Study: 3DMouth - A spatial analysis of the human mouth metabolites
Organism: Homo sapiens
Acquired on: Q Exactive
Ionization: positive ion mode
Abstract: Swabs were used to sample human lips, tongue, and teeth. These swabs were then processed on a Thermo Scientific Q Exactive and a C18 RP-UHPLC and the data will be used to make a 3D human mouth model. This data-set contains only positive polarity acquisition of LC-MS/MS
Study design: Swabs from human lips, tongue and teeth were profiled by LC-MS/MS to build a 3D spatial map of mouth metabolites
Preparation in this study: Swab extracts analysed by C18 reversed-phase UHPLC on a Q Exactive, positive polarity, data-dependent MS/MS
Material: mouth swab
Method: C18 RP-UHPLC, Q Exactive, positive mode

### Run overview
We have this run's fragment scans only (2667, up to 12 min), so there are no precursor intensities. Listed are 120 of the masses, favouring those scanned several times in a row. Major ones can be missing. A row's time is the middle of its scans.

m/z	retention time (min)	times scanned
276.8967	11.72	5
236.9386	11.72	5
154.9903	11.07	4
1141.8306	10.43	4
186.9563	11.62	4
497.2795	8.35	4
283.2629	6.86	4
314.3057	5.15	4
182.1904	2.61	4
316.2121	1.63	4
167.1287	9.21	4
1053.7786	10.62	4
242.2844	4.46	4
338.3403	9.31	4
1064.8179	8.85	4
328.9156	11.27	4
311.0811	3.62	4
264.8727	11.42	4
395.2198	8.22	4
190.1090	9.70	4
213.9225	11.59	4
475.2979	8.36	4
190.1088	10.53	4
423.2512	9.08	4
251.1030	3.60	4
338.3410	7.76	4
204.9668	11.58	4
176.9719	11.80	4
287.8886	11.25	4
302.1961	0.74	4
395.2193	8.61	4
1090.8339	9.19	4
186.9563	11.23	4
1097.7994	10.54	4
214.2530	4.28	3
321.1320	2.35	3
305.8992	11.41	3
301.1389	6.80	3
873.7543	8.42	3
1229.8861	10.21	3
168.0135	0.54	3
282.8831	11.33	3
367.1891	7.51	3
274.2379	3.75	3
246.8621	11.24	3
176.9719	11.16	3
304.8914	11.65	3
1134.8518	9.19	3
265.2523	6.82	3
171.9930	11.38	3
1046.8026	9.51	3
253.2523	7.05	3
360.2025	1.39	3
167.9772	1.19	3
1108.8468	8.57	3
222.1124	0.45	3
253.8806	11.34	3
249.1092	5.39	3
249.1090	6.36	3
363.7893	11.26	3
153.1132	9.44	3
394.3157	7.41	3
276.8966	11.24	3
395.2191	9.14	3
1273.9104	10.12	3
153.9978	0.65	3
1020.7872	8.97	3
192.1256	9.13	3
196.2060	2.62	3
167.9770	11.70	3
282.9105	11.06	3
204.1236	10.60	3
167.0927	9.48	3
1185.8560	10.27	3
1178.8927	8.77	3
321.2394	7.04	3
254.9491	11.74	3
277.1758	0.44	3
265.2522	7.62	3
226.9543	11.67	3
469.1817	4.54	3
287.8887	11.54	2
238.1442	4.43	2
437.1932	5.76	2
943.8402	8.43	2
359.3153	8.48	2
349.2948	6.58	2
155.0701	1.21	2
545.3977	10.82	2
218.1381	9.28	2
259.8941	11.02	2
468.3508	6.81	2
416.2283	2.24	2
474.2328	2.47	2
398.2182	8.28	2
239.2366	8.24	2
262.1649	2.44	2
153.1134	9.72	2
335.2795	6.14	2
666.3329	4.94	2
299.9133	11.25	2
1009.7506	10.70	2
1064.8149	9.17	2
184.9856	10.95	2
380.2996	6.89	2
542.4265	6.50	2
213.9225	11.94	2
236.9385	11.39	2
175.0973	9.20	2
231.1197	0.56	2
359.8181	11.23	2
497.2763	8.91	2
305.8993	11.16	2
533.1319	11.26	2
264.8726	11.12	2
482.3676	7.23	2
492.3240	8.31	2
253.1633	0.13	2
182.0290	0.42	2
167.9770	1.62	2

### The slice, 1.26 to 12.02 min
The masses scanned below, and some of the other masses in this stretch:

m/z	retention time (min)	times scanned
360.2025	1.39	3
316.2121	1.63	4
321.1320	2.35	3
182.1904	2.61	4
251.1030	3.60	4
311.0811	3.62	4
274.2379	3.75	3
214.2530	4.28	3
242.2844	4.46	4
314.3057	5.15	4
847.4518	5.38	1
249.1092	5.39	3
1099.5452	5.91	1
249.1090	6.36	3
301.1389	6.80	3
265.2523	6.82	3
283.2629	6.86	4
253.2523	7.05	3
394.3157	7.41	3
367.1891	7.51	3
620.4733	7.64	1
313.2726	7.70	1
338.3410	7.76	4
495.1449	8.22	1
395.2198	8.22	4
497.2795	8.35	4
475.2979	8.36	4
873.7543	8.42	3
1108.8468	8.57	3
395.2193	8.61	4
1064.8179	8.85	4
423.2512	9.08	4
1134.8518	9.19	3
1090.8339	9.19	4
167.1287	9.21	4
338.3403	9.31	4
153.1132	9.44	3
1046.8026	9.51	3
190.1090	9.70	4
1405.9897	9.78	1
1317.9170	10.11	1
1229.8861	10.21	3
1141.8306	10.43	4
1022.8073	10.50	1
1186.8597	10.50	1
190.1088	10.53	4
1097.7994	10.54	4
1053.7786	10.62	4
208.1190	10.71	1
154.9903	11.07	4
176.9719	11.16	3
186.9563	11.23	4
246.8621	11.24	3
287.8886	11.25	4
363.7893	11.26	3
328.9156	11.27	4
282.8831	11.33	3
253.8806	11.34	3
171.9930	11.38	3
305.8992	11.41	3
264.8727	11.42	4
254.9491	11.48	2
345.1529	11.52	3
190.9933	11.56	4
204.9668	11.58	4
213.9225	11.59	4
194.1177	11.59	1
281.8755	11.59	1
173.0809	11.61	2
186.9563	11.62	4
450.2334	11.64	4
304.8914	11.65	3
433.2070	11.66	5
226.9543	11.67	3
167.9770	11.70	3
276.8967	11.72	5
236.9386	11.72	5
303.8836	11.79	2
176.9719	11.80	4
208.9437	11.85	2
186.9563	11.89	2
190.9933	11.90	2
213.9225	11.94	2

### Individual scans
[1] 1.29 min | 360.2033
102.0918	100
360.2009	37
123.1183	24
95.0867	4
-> Likely formula C17H29NO7 ([M+H]+, ion C17H30NO7+). A better scan would help confirm this. (p = 0.86).
Chance of each structure for C17H29NO7 [M+H]+: 11% CC1(C)CC(OC(=O)CC(CC(=O)O)C(=O)O)CC(C)(C)N1CCO (in silico) | 89% none of these

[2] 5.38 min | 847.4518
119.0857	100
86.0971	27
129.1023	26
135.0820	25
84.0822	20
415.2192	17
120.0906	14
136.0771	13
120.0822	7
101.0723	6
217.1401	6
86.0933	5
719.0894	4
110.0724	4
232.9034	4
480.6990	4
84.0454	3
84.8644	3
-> Low-mass fragments fit 136.0771 C8H10NO+, 119.0857 C9H11+, 86.0971 C5H12N+. Commonly read as 86.0971 (leucine or isoleucine immonium), though other structures fit.

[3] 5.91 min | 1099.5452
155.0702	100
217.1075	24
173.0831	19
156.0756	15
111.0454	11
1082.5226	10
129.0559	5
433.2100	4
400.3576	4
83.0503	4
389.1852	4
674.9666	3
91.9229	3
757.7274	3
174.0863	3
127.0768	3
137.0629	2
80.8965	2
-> Ion formula probably C50H84NO25+. What was isolated is the M+1 isotope of that ion. (p = 0.77)

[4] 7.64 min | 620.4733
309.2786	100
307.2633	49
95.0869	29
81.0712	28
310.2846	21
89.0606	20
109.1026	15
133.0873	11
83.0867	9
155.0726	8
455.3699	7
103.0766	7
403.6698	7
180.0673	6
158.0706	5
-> Low-mass fragments fit 133.0873 C6H13O3+, 103.0766 C5H11O2+, 89.0606 C4H9O2+. Commonly read as 89.0606 (polyethylene glycol unit), though other structures fit.

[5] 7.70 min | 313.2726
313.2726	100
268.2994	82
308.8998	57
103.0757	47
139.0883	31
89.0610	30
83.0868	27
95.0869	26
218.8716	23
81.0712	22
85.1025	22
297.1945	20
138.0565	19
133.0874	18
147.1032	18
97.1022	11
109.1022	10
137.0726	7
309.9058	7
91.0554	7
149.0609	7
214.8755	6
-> Low-mass fragments fit 109.1022 C8H13+, 103.0757 C5H11O2+, 97.1022 C7H13+, 91.0554 C7H7+.

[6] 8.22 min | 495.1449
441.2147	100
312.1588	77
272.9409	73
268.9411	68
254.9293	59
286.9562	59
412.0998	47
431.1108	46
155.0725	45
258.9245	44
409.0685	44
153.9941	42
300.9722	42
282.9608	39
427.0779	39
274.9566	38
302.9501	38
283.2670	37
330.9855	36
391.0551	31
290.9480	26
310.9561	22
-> No annotation.

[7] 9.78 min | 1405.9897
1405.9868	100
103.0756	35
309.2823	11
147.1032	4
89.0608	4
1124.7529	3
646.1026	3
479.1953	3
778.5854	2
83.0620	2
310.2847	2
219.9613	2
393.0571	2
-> Low-mass fragments fit 103.0756 C5H11O2+, 89.0608 C4H9O2+.

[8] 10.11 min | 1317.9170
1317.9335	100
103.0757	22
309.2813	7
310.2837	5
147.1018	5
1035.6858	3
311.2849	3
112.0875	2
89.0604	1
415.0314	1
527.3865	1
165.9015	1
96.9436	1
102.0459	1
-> Low-mass fragments fit 112.0875 C5H10N3+, 103.0757 C5H11O2+, 89.0604 C4H9O2+.

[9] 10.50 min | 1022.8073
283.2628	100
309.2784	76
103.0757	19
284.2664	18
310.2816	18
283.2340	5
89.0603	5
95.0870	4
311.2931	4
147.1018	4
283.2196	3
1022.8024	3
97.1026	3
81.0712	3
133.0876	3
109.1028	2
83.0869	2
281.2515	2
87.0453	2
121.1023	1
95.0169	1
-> Low-mass fragments fit 103.0757 C5H11O2+, 89.0603 C4H9O2+.

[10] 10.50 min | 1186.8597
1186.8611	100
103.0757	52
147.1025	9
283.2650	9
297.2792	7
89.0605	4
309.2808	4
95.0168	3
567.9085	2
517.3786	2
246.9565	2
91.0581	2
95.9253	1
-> Low-mass fragments fit 147.1025 C7H15O3+, 103.0757 C5H11O2+, 89.0605 C4H9O2+.

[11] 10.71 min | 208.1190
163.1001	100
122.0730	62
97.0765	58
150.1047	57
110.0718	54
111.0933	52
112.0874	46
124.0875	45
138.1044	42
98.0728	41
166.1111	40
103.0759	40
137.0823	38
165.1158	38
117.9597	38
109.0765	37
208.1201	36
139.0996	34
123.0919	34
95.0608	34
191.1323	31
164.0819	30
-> Low-mass fragments fit 124.0875 C6H10N3+, 112.0874 C5H10N3+, 110.0718 C5H8N3+, 103.0759 C5H11O2+, 97.0765 C5H9N2+. Commonly read as 110.0718 (histidine immonium), though other structures fit.

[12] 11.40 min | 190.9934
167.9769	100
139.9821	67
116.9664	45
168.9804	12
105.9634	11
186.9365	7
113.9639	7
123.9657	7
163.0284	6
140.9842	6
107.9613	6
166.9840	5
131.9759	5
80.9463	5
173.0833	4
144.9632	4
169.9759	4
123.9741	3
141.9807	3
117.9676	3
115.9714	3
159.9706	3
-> Reads as inorganic or metal-containing ion. (p = 0.80)

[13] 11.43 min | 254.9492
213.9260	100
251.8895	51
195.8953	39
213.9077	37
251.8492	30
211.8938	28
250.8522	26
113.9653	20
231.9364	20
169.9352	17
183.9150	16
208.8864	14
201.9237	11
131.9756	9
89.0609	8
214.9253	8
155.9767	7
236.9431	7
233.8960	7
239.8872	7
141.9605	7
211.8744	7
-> Reads as inorganic or metal-containing ion. (p = 0.80)

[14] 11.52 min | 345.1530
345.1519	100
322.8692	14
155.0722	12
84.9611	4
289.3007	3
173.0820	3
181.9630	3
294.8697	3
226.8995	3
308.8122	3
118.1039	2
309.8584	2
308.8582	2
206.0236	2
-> Composition C14H26NaO8+; not identified further. Another ion of the same compound would help confirm this.

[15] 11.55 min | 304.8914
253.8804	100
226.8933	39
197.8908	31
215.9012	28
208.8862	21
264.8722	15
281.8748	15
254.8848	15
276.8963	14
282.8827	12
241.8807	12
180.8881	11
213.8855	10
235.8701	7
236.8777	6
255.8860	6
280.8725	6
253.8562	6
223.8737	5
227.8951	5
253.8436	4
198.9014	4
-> Reads as inorganic or metal-containing ion. (p = 0.80)

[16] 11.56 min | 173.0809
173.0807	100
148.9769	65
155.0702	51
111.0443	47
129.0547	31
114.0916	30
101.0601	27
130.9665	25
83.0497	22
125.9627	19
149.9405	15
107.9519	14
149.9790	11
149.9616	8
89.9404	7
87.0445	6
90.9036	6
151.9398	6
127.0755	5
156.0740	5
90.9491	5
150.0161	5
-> Composition C8H13O4+; not identified further.

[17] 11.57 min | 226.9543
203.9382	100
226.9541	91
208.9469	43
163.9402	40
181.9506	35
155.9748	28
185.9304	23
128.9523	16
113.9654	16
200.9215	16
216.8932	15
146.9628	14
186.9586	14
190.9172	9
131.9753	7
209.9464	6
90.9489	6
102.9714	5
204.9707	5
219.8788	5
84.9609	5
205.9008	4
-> Reads as salt cluster ion. (p = 0.80)

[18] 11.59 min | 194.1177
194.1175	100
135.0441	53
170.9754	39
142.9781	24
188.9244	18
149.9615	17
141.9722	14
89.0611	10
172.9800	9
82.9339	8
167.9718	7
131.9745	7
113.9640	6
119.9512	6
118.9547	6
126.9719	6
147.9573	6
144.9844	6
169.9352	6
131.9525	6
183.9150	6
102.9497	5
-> Composition C11H16NO2+; not identified further.

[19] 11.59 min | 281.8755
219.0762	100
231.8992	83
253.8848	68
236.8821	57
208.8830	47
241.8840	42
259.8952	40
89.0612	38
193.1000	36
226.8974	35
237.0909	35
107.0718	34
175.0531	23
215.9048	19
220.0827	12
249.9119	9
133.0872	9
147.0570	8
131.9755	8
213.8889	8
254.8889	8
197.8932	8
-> Reads as inorganic or metal-containing ion. (p = 0.80)

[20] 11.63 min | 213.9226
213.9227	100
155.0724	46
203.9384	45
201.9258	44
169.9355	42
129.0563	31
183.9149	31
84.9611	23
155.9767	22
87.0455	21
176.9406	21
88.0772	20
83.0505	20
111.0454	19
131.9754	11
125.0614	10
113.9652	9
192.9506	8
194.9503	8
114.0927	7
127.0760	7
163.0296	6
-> Likely iron adduct ion: FeC5H3N2O2Cl+. (p = 0.87)

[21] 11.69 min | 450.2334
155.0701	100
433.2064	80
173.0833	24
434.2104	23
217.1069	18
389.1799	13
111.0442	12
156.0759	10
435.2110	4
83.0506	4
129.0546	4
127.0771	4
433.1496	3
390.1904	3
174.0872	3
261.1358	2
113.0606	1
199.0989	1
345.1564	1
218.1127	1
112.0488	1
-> Ion formula probably C20H36NO10+. A better scan would help confirm this.

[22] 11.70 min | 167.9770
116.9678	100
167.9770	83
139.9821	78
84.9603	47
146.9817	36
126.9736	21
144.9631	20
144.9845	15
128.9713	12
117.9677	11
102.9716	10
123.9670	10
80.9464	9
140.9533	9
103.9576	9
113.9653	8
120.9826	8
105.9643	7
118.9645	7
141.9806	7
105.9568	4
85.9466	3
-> Reads as inorganic or metal-containing ion. (p = 0.80)

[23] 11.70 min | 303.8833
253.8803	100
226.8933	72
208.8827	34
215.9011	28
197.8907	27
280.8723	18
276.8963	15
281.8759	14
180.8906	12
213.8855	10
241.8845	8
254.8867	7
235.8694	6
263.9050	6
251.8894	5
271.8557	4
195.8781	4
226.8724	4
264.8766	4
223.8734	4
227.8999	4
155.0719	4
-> Reads as inorganic or metal-containing ion. (p = 0.80)

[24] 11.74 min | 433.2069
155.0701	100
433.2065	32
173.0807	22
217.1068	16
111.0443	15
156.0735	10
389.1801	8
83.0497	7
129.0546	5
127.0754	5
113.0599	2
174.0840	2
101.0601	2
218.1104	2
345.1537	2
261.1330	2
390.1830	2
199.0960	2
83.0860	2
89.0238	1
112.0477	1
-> [2M+H]+ of C10H16O5; best candidate, uncertain: Lactone G (AA-DEG), O=C1CCCCC(=O)OCCOCCO1. Another ion of the same compound would help confirm this. (p = 0.53)

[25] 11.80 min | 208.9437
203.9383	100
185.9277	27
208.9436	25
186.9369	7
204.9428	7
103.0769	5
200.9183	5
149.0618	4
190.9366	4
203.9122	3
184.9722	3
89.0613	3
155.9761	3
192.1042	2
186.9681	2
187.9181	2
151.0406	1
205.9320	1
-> Reads as inorganic or metal-containing ion. (p = 0.80)

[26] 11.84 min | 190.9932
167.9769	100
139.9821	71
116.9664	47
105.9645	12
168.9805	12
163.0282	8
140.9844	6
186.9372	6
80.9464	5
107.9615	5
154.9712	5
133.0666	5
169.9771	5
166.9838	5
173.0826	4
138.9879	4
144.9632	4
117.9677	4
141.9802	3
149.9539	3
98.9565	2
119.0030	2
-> Reads as inorganic or metal-containing ion. (p = 0.80)

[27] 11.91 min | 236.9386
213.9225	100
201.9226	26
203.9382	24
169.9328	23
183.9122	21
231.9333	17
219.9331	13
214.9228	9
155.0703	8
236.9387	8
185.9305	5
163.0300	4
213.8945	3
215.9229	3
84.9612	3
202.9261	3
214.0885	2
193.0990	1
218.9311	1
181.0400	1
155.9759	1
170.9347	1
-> Reads as inorganic or metal-containing ion. (p = 0.80)

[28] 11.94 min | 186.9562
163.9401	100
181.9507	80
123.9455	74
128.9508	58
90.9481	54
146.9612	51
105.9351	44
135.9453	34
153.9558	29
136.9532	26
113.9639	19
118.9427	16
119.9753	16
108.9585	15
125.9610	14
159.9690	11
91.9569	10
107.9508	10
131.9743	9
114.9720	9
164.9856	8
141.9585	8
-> Reads as inorganic or metal-containing ion. (p = 0.80)

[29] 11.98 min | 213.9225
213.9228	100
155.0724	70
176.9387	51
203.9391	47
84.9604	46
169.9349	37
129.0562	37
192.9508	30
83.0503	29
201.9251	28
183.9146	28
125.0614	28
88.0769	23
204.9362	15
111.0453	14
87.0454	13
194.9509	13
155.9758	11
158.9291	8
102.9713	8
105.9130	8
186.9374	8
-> Likely iron adduct ion: FeC5H3N2O2Cl+. (p = 0.87)

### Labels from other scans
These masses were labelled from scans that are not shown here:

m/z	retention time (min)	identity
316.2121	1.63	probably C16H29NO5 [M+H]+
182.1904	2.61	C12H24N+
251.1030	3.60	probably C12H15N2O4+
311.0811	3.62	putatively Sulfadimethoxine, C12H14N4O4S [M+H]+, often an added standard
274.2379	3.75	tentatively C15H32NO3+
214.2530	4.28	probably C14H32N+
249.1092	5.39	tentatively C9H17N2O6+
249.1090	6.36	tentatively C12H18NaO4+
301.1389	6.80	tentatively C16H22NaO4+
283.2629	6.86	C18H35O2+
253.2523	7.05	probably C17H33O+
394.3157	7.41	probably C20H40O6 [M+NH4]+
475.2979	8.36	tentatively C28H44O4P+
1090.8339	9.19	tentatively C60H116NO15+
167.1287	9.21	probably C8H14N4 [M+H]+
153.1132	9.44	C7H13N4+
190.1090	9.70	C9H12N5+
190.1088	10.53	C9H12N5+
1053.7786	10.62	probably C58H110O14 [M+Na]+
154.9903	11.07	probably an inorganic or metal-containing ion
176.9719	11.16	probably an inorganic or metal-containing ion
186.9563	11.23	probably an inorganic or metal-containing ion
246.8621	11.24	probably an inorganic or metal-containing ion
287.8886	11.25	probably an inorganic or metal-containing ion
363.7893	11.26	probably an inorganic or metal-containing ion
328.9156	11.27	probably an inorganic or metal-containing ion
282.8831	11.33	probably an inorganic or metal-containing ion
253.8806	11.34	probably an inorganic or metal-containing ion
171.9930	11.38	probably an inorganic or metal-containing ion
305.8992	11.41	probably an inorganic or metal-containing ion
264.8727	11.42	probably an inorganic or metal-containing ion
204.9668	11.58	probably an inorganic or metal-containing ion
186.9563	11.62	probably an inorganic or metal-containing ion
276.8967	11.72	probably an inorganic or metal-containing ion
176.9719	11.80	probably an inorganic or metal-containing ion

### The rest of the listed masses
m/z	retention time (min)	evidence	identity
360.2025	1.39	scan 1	probably C17H29NO7 [M+H]+
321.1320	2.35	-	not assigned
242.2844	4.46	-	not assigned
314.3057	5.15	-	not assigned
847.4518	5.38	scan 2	not assigned
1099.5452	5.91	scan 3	perhaps an isotope peak of C50H84NO25+
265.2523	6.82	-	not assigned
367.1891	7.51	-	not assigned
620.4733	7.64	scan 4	not assigned
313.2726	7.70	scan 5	not assigned
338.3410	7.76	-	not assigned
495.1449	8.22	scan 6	not assigned
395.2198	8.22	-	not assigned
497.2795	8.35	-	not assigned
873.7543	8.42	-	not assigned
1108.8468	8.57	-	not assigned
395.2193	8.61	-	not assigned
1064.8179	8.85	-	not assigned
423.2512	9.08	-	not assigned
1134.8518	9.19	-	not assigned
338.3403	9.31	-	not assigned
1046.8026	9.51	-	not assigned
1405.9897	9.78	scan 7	not assigned
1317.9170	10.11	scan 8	not assigned
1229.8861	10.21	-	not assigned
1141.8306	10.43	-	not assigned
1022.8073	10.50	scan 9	not assigned
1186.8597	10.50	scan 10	not assigned
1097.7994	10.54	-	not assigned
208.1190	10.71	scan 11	not assigned
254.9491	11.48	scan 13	probably an inorganic or metal-containing ion
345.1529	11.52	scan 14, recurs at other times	probably C14H26NaO8+ (perhaps background, or a peak's tail)
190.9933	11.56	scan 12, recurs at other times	probably an inorganic or metal-containing ion (perhaps background, or a peak's tail)
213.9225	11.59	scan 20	probably an iron adduct ion
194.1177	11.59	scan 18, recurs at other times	probably C11H16NO2+ (perhaps background, or a peak's tail)
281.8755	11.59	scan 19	probably an inorganic or metal-containing ion
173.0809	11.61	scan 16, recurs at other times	probably C8H13O4+ (perhaps background, or a peak's tail)
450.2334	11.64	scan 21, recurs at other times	tentatively C20H36NO10+ (perhaps background, or a peak's tail)
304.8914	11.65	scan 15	probably an inorganic or metal-containing ion
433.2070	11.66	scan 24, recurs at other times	tentatively Lactone G (AA-DEG), C10H16O5 [2M+H]+, usually a lab contaminant (perhaps background, or a peak's tail)
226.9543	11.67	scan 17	probably a salt cluster ion
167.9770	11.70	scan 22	probably an inorganic or metal-containing ion
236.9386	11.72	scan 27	probably an inorganic or metal-containing ion
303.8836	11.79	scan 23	probably an inorganic or metal-containing ion
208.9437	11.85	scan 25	probably an inorganic or metal-containing ion
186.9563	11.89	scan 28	probably an inorganic or metal-containing ion
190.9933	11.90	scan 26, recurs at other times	probably an inorganic or metal-containing ion (perhaps background, or a peak's tail)
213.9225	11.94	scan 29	probably an iron adduct ion